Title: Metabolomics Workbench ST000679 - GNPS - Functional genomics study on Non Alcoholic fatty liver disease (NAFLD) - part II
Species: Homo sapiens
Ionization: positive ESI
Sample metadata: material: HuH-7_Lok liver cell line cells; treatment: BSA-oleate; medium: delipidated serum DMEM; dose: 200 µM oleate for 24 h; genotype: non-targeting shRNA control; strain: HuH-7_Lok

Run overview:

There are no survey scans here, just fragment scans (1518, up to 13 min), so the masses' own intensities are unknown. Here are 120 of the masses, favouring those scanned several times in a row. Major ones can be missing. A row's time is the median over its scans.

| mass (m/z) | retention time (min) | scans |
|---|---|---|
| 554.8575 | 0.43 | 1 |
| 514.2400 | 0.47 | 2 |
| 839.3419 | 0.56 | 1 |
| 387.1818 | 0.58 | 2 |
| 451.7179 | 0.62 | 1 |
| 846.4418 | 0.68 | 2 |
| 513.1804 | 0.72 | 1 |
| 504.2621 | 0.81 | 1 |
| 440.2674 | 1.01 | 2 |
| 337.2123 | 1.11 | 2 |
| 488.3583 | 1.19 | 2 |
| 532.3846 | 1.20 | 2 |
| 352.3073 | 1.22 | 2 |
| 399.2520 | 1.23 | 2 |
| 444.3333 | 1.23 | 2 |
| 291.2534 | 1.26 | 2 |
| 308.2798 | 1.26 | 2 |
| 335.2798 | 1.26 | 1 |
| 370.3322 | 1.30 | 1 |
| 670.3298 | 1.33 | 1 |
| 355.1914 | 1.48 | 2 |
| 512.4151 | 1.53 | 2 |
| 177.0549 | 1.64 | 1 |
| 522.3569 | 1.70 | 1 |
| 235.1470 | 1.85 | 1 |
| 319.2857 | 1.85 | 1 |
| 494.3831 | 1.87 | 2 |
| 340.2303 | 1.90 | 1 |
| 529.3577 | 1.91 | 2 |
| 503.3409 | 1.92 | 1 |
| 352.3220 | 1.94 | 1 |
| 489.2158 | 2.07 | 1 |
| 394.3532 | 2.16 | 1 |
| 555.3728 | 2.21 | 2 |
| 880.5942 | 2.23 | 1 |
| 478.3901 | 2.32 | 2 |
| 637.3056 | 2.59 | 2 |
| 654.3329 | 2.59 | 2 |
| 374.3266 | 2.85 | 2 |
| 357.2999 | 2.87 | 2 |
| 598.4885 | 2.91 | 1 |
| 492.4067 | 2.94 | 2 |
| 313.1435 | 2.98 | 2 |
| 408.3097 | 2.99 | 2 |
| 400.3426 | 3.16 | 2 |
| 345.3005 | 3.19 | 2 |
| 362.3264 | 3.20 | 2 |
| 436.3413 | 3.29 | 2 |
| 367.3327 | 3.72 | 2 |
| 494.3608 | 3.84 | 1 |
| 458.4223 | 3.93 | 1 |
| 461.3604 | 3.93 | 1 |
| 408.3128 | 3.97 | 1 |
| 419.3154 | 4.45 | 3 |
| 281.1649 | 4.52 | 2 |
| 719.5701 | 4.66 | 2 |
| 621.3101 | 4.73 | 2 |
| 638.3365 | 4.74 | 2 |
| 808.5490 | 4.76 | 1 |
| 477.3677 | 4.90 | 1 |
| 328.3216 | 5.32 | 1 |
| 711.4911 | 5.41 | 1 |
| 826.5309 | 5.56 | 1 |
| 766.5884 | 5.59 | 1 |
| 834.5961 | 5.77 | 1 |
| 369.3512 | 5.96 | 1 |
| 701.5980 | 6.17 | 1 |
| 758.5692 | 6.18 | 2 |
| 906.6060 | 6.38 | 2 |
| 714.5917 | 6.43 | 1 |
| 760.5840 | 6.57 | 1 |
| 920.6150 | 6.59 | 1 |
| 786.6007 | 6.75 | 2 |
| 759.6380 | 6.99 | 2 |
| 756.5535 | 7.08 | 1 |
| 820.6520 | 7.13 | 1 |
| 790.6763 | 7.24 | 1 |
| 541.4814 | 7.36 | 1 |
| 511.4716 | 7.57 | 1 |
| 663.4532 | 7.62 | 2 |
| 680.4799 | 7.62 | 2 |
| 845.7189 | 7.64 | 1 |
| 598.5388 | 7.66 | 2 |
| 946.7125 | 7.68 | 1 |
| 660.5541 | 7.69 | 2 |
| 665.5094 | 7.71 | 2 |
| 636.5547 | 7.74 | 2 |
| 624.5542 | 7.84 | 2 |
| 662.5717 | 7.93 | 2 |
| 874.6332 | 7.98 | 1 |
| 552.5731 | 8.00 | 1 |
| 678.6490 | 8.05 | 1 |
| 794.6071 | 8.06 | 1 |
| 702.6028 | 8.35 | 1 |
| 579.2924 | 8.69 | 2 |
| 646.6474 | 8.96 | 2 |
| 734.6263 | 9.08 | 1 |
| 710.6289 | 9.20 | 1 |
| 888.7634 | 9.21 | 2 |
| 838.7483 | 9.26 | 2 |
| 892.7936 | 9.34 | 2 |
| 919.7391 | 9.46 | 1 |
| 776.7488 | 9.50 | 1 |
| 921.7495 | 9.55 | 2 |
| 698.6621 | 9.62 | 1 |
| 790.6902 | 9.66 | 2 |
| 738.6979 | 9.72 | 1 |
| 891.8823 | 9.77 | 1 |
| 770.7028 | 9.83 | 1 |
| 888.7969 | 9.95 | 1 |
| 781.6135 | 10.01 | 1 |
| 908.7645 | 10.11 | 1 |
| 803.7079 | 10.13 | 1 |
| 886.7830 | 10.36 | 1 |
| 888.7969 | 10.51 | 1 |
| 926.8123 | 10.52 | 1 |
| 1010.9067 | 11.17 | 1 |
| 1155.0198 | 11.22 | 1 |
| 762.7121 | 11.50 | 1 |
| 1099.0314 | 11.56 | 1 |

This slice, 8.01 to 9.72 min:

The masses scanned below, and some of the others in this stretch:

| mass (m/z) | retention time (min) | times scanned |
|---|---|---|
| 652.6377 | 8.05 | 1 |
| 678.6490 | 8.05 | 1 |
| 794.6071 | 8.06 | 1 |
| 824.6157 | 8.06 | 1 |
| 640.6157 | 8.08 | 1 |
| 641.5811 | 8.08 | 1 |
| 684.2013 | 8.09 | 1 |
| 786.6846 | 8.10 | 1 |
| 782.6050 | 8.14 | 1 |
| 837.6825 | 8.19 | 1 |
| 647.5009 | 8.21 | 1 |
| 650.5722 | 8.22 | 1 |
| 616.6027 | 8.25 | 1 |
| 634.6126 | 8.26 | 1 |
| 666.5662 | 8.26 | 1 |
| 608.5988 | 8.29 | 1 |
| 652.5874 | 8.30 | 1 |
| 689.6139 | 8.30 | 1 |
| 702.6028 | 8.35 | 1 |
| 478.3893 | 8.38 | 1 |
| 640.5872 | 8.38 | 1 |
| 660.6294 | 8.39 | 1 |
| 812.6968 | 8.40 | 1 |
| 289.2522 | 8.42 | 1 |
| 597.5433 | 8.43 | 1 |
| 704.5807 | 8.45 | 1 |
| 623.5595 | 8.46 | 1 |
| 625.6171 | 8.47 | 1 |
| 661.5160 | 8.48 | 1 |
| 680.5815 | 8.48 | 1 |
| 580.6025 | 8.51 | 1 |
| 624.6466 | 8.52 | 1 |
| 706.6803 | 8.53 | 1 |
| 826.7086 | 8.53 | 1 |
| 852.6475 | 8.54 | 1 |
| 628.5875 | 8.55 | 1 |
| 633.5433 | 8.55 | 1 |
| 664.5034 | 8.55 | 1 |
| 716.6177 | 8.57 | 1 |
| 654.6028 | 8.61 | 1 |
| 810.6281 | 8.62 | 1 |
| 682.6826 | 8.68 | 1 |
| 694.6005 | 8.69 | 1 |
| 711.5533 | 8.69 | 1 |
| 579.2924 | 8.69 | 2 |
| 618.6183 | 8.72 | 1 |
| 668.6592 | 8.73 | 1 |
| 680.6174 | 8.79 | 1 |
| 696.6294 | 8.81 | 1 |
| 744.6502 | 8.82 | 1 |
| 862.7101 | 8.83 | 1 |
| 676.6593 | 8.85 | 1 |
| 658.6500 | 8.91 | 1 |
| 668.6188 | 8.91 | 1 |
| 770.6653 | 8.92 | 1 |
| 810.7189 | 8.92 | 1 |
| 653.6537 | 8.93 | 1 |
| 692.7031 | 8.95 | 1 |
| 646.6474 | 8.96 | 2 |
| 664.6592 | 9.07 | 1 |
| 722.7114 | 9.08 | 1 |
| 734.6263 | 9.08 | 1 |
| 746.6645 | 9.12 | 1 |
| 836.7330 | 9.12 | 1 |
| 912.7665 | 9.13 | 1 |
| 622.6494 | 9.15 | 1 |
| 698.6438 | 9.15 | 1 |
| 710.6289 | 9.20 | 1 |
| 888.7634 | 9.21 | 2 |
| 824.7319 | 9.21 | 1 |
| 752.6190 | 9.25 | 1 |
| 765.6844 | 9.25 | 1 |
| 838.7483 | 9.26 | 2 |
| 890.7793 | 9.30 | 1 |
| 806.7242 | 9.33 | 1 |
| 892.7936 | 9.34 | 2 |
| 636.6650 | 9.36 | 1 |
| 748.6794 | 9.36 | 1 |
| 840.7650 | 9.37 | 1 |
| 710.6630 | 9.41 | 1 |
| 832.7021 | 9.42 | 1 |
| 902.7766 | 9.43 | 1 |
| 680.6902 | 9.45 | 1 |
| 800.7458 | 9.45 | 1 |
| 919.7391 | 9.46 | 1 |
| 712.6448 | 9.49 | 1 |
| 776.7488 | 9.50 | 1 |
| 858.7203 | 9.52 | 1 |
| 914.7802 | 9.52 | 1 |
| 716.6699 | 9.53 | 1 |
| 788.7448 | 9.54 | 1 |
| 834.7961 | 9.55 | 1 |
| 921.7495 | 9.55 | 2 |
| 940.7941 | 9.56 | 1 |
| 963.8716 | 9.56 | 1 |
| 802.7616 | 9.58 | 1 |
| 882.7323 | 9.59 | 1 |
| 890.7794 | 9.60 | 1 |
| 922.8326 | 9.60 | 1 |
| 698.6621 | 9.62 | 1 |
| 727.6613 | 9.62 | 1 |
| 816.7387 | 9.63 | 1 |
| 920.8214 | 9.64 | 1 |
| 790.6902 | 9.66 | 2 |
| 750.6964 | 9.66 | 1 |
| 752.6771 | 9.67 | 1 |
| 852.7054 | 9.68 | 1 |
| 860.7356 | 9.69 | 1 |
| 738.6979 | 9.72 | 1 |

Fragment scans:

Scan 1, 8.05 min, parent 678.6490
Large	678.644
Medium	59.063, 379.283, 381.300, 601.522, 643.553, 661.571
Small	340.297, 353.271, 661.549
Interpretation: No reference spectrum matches. No confident formula.

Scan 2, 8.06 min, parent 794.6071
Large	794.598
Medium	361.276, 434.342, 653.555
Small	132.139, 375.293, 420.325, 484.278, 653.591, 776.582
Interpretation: Ion formula probably C46H85NO7P+.
Fragment ions: 132.139 C7H18NO+; 653.555 C43H73O4+; 653.591 C44H77O3+; 794.598 C46H85NO7P+ (precursor)

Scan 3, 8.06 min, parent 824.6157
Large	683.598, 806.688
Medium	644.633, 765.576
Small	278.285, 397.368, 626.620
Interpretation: Fragments are those of a phosphatidylethanolamine. Mass fits PE 42:4, C47H86NO8P, as [M+H]+. Only the total of carbons and double bonds is known.
Fragment ions: 278.285 C19H36N+; 397.368 C25H49O3+; 644.633 C43H82NO2+; 683.598 C45H79O4+; 765.576 C45H82O7P+

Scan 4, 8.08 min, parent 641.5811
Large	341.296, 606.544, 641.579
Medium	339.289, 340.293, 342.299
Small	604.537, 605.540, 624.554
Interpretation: Composition C38H77N2O5+; not identified further. This ion alone may not settle the call.
Fragment ions: 339.289 C21H39O3+; 341.296 C23H37N2+; 606.544 C38H72NO4+; 624.554 C38H74NO5+; 641.579 C38H77N2O5+ (precursor)

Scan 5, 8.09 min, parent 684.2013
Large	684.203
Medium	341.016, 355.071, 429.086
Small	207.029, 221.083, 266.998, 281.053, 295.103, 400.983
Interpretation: Likely siloxane background ion.

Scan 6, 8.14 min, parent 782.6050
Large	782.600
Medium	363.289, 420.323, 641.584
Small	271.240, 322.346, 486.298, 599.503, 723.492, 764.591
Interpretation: A weak lead: PE O-40:4, C45H84NO7P, [M+H]+.
Fragment ions: 271.240 C20H31+; 322.346 C22H44N+; 363.289 C23H39O3+; 420.323 C22H47NO4P+; 486.298 C25H45NO6P+; 599.503 C39H67O4+; 641.584 C43H77O3+; 764.591 C45H83NO6P+; 782.600 C45H85NO7P+ (precursor)

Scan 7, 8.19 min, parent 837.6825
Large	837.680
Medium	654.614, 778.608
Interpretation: Likely formula C47H95N2O6P ([M+Na]+, ion C47H95N2NaO6P+).
Fragment ions: 778.608 C44H86NNaO6P+; 837.680 C47H95N2NaO6P+ (precursor)

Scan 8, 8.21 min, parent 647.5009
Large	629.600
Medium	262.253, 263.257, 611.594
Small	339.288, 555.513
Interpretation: Ion formula probably C38H72KO5+. This ion alone may not settle the call. Much of the strong signal is not assigned to this ion.

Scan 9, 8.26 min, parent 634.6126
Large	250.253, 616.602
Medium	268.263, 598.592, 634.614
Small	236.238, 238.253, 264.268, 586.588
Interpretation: Likely formula C41H79NO3 ([M+H]+, ion C41H80NO3+).
Fragment ions: 236.238 C16H30N+; 238.253 C16H32N+; 250.253 C17H32N+; 264.268 C18H34N+; 268.263 C17H34NO+; 586.588 C40H76NO+; 598.592 C41H76NO+; 616.602 C41H78NO2+; 634.614 C41H80NO3+ (precursor)

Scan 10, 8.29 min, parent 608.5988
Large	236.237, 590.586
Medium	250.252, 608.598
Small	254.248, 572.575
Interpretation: A weak lead: Cer 39:1;O2, C39H77NO3, [M+H]+.
Fragment ions: 236.237 C16H30N+; 250.252 C17H32N+; 254.248 C16H32NO+; 572.575 C39H74NO+; 590.586 C39H76NO2+; 608.598 C39H78NO3+ (precursor)

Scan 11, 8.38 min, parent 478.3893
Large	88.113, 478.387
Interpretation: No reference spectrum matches. Candidate ion formulas, none certain: C29H52NO4+ 0.52. If right, neutral C29H51NO4, [M+H]+. By mass alone: 88.113 C5H14N+.

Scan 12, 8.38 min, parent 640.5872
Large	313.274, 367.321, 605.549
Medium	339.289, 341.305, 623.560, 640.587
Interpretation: Lipid: DG 36:1 (C39H74O5, [M+NH4]+).
Fragment ions: 313.274 C19H37O3+; 339.289 C21H39O3+; 341.305 C21H41O3+; 367.321 C23H43O3+; 605.549 C39H73O4+; 623.560 C39H75O5+; 640.587 C39H78NO5+ (precursor)

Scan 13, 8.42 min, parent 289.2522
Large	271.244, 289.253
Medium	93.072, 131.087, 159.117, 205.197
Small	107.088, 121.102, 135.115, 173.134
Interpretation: Composition C20H33O+; not identified further. Possibly formed in the source.

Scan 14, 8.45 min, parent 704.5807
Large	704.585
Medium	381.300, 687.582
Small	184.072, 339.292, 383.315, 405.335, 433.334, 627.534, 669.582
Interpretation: Ion formula probably C43H78NO6+.
Fragment ions: 381.300 C23H41O4+; 383.315 C23H43O4+; 405.335 C26H45O3+; 433.334 C27H45O4+; 627.534 C41H71O4+; 704.585 C43H78NO6+ (precursor)

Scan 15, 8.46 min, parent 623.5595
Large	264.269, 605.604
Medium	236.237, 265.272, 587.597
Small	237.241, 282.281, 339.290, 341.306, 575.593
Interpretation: Comes out with scan 12, and the two masses fit one molecule, C39H74O5, as [M+NH4]+ there and [M+H]+ here. So this ion is probably C39H75O5+.

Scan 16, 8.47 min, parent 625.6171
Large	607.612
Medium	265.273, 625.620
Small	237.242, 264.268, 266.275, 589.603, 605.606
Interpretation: A weak lead: Cer 39:1;O2, C39H77NO3, [M+NH4]+.
Fragment ions: 264.268 C18H34N+; 589.603 C39H77N2O+; 607.612 C39H79N2O2+; 625.620 C39H81N2O3+ (precursor)

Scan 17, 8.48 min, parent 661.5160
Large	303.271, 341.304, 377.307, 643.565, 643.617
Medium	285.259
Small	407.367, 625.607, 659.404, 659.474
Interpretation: Composition C39H74KO5+; not identified further. This ion alone may not settle the call.

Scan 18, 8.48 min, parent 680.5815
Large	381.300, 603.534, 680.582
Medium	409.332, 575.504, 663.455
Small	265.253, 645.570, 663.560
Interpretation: Likely formula C41H74O6 ([M+NH4]+, ion C41H78NO6+). This scan alone may not settle the call.
Fragment ions: 265.253 C18H33O+; 381.300 C23H41O4+; 409.332 C25H45O4+; 575.504 C37H67O4+; 603.534 C39H71O4+; 663.560 C41H75O6+; 680.582 C41H78NO6+ (precursor)

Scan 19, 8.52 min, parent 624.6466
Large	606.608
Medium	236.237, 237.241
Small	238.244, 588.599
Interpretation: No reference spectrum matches. Candidate ion formulas, none certain: C44H82N+ 0.26.

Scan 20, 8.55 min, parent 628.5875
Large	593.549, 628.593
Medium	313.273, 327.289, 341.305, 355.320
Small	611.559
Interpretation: [M+NH4]+ of DG 35:0, C38H74O5 (rule-based lipid annotation). Only the total of carbons and double bonds is known.
Fragment ions: 313.273 C19H37O3+; 327.289 C20H39O3+; 341.305 C21H41O3+; 355.320 C22H43O3+; 593.549 C38H73O4+; 611.559 C38H75O5+; 628.593 C38H78NO5+ (precursor)

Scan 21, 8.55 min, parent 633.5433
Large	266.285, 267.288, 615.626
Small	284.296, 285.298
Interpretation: Appears at about the same time as scan 20, and the two masses fit one molecule, C38H74O5, as [M+NH4]+ there and [M+Na]+ here. The ion is then C38H74NaO5+.

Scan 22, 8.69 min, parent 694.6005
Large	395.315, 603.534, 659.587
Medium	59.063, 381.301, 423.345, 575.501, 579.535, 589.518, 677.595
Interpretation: Ion formula probably C42H80NO6+.
Fragment ions: 381.301 C23H41O4+; 395.315 C24H43O4+; 423.345 C26H47O4+; 575.501 C37H67O4+; 579.535 C37H71O4+; 589.518 C38H69O4+; 603.534 C39H71O4+

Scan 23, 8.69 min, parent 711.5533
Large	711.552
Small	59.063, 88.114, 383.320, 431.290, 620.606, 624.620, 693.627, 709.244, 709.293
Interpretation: Ion formula probably C43H76NaO6+. This ion alone may not settle the call.

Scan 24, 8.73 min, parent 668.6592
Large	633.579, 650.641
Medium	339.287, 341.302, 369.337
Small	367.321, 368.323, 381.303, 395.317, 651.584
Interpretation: Composition C42H86NO4+; not identified further.

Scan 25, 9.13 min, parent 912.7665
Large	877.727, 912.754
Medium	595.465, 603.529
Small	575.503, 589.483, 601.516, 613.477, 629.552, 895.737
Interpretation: Ion formula probably C57H102NO7+.
Fragment ions: 575.503 C37H67O4+; 589.483 C37H65O5+; 601.516 C39H69O4+; 629.552 C41H73O4+; 877.727 C57H97O6+; 895.737 C57H99O7+; 912.754 C57H102NO7+ (precursor)

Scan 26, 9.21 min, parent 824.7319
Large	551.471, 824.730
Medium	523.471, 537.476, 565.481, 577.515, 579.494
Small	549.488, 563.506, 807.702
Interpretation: Composition C50H98NO7+; not identified further.
Fragment ions: 523.471 C33H63O4+; 549.488 C35H65O4+; 551.471 C34H63O5+; 563.506 C36H67O4+; 565.481 C35H65O5+; 577.515 C37H69O4+; 579.494 C36H67O5+; 807.702 C50H95O7+; 824.730 C50H98NO7+ (precursor)

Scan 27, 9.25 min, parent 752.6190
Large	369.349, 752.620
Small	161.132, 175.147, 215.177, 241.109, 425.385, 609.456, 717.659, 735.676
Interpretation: Ion formula probably C48H82NO5+.
Fragment ions: 161.132 C12H17+; 175.147 C13H19+; 369.349 C27H45+; 609.456 C39H61O5+; 752.620 C48H82NO5+ (precursor)

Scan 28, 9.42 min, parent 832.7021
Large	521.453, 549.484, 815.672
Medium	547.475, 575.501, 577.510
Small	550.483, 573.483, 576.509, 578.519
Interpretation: Ion formula probably C51H94NO7+.
Fragment ions: 521.453 C33H61O4+; 547.475 C35H63O4+; 549.484 C35H65O4+; 550.483 C34H64NO4+; 573.483 C37H65O4+; 575.501 C37H67O4+; 578.519 C36H68NO4+; 815.672 C51H91O7+

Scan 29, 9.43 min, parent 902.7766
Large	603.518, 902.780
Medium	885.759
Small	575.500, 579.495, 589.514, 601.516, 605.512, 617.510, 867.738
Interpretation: Likely formula C56H100O7 ([M+NH4]+, ion C56H104NO7+).
Fragment ions: 575.500 C37H67O4+; 579.495 C36H67O5+; 601.516 C39H69O4+; 603.518 C35H71O7+; 605.512 C38H69O5+; 617.510 C39H69O5+; 867.738 C56H99O6+; 885.759 C56H101O7+; 902.780 C56H104NO7+ (precursor)

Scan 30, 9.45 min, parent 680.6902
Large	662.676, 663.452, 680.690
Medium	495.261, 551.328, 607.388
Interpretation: Composition C44H90NO3+; not identified further.

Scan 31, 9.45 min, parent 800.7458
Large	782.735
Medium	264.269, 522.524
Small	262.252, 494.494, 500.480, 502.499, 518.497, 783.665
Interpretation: Likely formula C52H97NO4 ([M+H]+, ion C52H98NO4+).
Fragment ions: 262.252 C18H32N+; 264.269 C18H34N+; 494.494 C32H64NO2+; 502.499 C34H64NO+; 518.497 C34H64NO2+; 522.524 C34H68NO2+; 782.735 C52H96NO3+
Structure candidates for C52H97NO4 [M+H]+, most likely first: CCCCCC=CCC=CCCCCCCCC(=O)OCC(NC(=O)CCCCCCCCCCCCCCC)C(O)C=CCCCCCCCCCCCCC (in silico): 0.08; CCCCCC=CCC=CCCCCCCCC(=O)NC(COC(=O)CCCCCCCCCCCCCCC)C(O)C=CCCCCCCCCCCCCC (in silico): 0.03; not listed: 0.89

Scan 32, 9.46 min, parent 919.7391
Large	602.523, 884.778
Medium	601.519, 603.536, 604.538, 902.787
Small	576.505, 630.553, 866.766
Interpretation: Ion formula probably C57H100NaO7+. This ion alone may not settle the call.

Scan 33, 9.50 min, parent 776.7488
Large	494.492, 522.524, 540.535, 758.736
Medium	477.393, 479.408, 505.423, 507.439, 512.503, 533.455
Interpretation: Tentatively CCCCCCCCCCCCCC=CC(O)C(COC(=O)CCCCCCCCCCCCCCC)NC(=O)CCCCCCCCCCCCCCC or a related isomer (C50H97NO4, [M+H]+). This scan alone may not settle the call.
Fragment ions: 479.408 C30H55O4+; 494.492 C32H64NO2+; 507.439 C32H59O4+; 512.503 C32H66NO3+; 522.524 C34H68NO2+; 540.535 C34H70NO3+; 758.736 C50H96NO3+

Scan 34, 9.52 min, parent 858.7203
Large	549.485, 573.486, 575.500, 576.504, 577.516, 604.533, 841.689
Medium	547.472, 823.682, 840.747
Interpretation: Ion formula probably C53H96NO7+.
Fragment ions: 547.472 C35H63O4+; 549.485 C35H65O4+; 573.486 C37H65O4+; 575.500 C37H67O4+; 577.516 C37H69O4+; 604.533 C38H70NO4+; 823.682 C53H91O6+; 841.689 C53H93O7+

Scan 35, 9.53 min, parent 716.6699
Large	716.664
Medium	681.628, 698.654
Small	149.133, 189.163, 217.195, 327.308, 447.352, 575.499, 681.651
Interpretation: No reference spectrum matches. No confident formula. By mass alone: 149.133 C11H17+.

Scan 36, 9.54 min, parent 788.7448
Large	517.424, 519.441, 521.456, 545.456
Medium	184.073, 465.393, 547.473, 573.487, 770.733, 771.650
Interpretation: Ion formula probably C51H98NO4+.
Fragment ions: 465.393 C29H53O4+; 519.441 C33H59O4+; 521.456 C33H61O4+; 547.473 C35H63O4+; 770.733 C51H96NO3+

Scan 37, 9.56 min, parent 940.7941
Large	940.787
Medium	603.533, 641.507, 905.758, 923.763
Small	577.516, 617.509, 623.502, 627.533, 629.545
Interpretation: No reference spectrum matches. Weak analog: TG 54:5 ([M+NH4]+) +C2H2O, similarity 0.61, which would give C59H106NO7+. No confident formula. Neutral losses: H2O + NH3 to 905.758.

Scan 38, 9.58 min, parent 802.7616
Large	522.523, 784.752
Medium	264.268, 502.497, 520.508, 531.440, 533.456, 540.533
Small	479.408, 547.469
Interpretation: Likely formula C52H99NO4 ([M+H]+, ion C52H100NO4+).
Fragment ions: 264.268 C18H34N+; 479.408 C30H55O4+; 502.497 C34H64NO+; 520.508 C34H66NO2+; 522.523 C34H68NO2+; 533.456 C34H61O4+; 540.533 C34H70NO3+; 547.469 C35H63O4+; 784.752 C52H98NO3+
Structure candidates for C52H99NO4 [M+H]+, most likely first: CCCCCCCCC=CCCCCCCCC(=O)OCC(NC(=O)CCCCCCCCCCCCCCC)C(O)C=CCCCCCCCCCCCCC: 0.37; CCCCCCCCC=CCCCCCCCC(=O)NC(COC(=O)CCCCCCCCCCCCCCC)C(O)C=CCCCCCCCCCCCCC: 0.06; not listed: 0.57

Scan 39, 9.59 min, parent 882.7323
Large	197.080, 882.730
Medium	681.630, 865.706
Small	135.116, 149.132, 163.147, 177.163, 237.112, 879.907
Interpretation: Likely formula C59H92O4 ([M+NH4]+, ion C59H96NO4+).
Fragment ions: 135.116 C10H15+; 149.132 C11H17+; 163.147 C12H19+; 177.163 C13H21+; 197.080 C10H13O4+; 237.112 C13H17O4+; 681.630 C50H81+; 865.706 C59H93O4+; 882.730 C59H96NO4+ (precursor)
Structure candidates for C59H92O4 [M+NH4]+, most likely first: Ubiquinol, COc1c(O)c(C)c(CC=C(C)CCC=C(C)CCC=C(C)CCC=C(C)CCC=C(C)CCC=C(C)CCC=C(C)CCC=C(C)CCC=C(C)CCC=C(C)C)c(O)c1OC: 0.45; COc1c(O)c(C)c2c(c1OC)OC(C)(CCC=C(C)CCC=C(C)CCC=C(C)CCC=C(C)CCC=C(C)CCC=C(C)CCC=C(C)CCC=C(C)CCC=C(C)C)CC2: 0.12; not listed: 0.43

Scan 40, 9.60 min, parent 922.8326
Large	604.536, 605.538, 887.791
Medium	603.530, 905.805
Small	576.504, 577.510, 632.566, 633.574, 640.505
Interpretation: Composition C57H110NO7+; not identified further. What was isolated is the M+2 isotope of that ion.

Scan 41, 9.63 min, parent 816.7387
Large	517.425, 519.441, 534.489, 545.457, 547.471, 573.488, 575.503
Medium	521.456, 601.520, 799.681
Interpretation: Ion formula probably C52H98NO5+.
Fragment ions: 517.425 C33H57O4+; 519.441 C33H59O4+; 521.456 C33H61O4+; 534.489 C34H64NO3+; 545.457 C35H61O4+; 547.471 C35H63O4+; 573.488 C37H65O4+; 575.503 C37H67O4+; 601.520 C39H69O4+

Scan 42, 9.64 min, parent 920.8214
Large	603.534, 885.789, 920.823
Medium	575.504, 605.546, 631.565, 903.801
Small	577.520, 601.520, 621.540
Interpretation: Ion formula probably C57H110NO7+.
Fragment ions: 575.504 C37H67O4+; 577.520 C37H69O4+; 603.534 C39H71O4+; 605.546 C39H73O4+; 621.540 C39H73O5+; 631.565 C41H75O4+; 885.789 C57H105O6+; 903.801 C57H107O7+; 920.823 C57H110NO7+ (precursor)

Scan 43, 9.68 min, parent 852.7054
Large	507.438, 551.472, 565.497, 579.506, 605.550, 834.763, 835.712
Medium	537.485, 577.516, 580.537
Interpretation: Ion formula probably C54H94NO6+.
Fragment ions: 507.438 C32H59O4+; 537.485 C34H65O4+; 565.497 C39H65O2+; 577.516 C37H69O4+; 605.550 C39H73O4+

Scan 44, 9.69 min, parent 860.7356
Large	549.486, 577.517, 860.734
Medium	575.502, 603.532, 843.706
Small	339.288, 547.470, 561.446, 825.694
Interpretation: Ion formula probably C53H98NO7+.
Fragment ions: 339.288 C21H39O3+; 547.470 C35H63O4+; 549.486 C35H65O4+; 575.502 C37H67O4+; 577.517 C37H69O4+; 603.532 C39H71O4+; 825.694 C53H93O6+; 843.706 C53H95O7+; 860.734 C53H98NO7+ (precursor)

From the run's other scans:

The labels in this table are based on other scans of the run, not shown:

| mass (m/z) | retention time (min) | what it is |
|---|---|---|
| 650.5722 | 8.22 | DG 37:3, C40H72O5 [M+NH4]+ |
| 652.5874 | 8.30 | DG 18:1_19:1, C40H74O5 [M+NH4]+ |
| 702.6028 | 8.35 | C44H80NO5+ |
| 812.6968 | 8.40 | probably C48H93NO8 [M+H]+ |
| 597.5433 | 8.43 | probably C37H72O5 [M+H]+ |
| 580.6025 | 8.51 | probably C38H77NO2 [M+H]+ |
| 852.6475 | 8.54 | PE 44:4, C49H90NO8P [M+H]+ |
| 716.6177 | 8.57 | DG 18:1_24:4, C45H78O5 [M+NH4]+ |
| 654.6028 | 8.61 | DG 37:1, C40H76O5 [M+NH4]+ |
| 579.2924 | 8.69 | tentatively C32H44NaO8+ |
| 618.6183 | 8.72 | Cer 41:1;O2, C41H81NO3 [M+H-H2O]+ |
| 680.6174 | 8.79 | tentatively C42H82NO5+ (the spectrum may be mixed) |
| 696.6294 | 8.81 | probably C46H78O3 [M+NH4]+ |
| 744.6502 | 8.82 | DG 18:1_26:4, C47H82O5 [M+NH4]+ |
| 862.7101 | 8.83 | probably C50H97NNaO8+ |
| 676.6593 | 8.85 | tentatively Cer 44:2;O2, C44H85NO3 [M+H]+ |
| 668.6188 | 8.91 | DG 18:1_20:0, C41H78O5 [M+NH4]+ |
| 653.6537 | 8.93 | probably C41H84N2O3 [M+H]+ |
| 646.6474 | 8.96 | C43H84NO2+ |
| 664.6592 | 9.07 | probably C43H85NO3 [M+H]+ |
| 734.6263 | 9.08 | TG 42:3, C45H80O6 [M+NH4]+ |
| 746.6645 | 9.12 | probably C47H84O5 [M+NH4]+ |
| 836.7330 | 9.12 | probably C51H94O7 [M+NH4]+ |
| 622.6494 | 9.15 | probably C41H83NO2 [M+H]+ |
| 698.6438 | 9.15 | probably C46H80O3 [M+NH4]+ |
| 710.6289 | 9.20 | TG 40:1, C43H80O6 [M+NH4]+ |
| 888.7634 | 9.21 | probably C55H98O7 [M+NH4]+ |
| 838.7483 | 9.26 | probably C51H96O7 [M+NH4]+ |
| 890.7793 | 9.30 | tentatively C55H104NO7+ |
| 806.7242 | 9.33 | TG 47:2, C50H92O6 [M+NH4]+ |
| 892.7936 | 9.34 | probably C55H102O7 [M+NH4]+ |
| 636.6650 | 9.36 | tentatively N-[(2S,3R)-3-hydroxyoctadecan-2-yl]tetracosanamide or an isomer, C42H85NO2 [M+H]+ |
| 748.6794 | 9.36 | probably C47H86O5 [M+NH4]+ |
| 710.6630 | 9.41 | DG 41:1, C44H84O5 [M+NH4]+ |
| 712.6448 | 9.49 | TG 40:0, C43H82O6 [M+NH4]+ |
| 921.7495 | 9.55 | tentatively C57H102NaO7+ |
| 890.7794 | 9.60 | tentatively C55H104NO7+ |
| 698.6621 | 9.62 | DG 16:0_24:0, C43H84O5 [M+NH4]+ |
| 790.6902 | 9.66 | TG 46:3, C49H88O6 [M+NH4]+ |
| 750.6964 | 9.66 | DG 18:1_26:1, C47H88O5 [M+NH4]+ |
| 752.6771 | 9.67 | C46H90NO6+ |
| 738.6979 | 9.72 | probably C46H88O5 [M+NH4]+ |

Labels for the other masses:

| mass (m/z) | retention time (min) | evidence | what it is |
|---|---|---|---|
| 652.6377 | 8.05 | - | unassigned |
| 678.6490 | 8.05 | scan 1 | unassigned |
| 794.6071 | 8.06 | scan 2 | tentatively C46H85NO7P+ |
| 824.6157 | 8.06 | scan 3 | PE 42:4, C47H86NO8P [M+H]+ |
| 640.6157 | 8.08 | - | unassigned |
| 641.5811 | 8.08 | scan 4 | probably C38H77N2O5+ |
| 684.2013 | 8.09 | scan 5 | probably a siloxane background ion |
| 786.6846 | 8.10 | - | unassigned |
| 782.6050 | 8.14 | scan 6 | tentatively PE O-40:4, C45H84NO7P [M+H]+ |
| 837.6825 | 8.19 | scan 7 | probably C47H95N2O6P [M+Na]+ |
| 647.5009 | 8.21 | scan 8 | tentatively C38H72KO5+ (the spectrum may be mixed) |
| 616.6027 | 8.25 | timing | probably [M+H-H2O]+ of the molecule that gives 634.6126 (C41H79NO3) |
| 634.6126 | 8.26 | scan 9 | probably C41H79NO3 [M+H]+ |
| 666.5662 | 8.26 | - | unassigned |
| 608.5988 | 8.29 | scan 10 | tentatively Cer 39:1;O2, C39H77NO3 [M+H]+ |
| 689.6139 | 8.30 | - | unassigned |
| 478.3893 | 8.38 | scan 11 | unassigned |
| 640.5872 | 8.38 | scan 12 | DG 36:1, C39H74O5 [M+NH4]+ |
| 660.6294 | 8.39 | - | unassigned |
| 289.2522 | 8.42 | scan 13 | probably C20H33O+ |
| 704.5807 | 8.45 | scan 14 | tentatively C43H78NO6+ |
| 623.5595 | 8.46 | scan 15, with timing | probably [M+H]+ of the molecule that gives 640.5872 (DG 36:1) |
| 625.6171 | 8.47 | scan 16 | tentatively Cer 39:1;O2, C39H77NO3 [M+NH4]+ |
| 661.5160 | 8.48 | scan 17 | probably C39H74KO5+ |
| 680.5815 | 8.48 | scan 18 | probably C41H74O6 [M+NH4]+ |
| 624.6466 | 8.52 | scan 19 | unassigned |
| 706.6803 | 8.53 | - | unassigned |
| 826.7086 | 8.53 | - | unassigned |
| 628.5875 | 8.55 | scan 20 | DG 35:0, C38H74O5 [M+NH4]+ |
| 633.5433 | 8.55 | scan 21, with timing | probably [M+Na]+ of the molecule that gives 628.5875 (DG 35:0) |
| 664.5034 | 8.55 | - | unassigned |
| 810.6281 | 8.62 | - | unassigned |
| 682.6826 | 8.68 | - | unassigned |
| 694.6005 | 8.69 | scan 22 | tentatively C42H80NO6+ |
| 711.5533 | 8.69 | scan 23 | tentatively C43H76NaO6+ |
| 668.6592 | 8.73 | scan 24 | probably C42H86NO4+ |
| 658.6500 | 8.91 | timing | probably [M+H-H2O]+ of the molecule that gives 676.6593 (tentatively Cer 44:2;O2) |
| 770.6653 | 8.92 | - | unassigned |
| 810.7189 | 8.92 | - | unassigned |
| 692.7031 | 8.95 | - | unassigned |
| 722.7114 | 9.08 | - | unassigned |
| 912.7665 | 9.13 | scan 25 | tentatively C57H102NO7+ |
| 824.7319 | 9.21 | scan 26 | C50H98NO7+ |
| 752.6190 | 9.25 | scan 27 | tentatively C48H82NO5+ |
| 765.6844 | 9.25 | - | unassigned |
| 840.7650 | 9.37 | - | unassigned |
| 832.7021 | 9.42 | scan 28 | tentatively C51H94NO7+ |
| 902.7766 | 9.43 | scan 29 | probably C56H100O7 [M+NH4]+ |
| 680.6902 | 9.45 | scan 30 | probably C44H90NO3+ |
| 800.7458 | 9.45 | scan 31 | probably C52H97NO4 [M+H]+ |
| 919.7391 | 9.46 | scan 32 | tentatively C57H100NaO7+ |
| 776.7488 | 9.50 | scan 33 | tentatively CCCCCCCCCCCCCC=CC(O)C(COC(=O)CCCCCCCCCCCCCCC)NC(=O)CCCCCCCCCCCCCCC or an isomer, C50H97NO4 [M+H]+ |
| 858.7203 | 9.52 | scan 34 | tentatively C53H96NO7+ |
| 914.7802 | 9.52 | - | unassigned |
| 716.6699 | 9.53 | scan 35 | unassigned |
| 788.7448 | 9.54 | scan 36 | tentatively C51H98NO4+ |
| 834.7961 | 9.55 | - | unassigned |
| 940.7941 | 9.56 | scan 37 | unassigned |
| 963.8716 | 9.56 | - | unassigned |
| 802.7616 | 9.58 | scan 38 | probably C52H99NO4 [M+H]+ |
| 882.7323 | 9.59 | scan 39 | probably C59H92O4 [M+NH4]+ |
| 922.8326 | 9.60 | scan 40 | perhaps an isotope peak of C57H110NO7+ |
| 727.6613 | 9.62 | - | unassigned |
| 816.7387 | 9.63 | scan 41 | tentatively C52H98NO5+ |
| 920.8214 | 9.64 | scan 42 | tentatively C57H110NO7+ |
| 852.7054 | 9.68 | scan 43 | tentatively C54H94NO6+ |
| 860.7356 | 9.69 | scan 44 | tentatively C53H98NO7+ |

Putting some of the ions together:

- At 8.26 min, 2 masses probably come from one molecule, C41H79NO3: 634.6126 [M+H]+ and 616.6027 [M+H-H2O]+.
- At 8.38 min, 2 masses probably come from one molecule, DG 36:1 (C39H74O5): 640.5872 [M+NH4]+ and 623.5595 [M+H]+.
- At 8.55 min, 2 masses probably come from one molecule, DG 35:0 (C38H74O5): 628.5875 [M+NH4]+ and 633.5433 [M+Na]+.
- At 8.85 min, 2 masses probably come from one molecule, tentatively Cer 44:2;O2 (C44H85NO3): 676.6593 [M+H]+ and 658.6500 [M+H-H2O]+.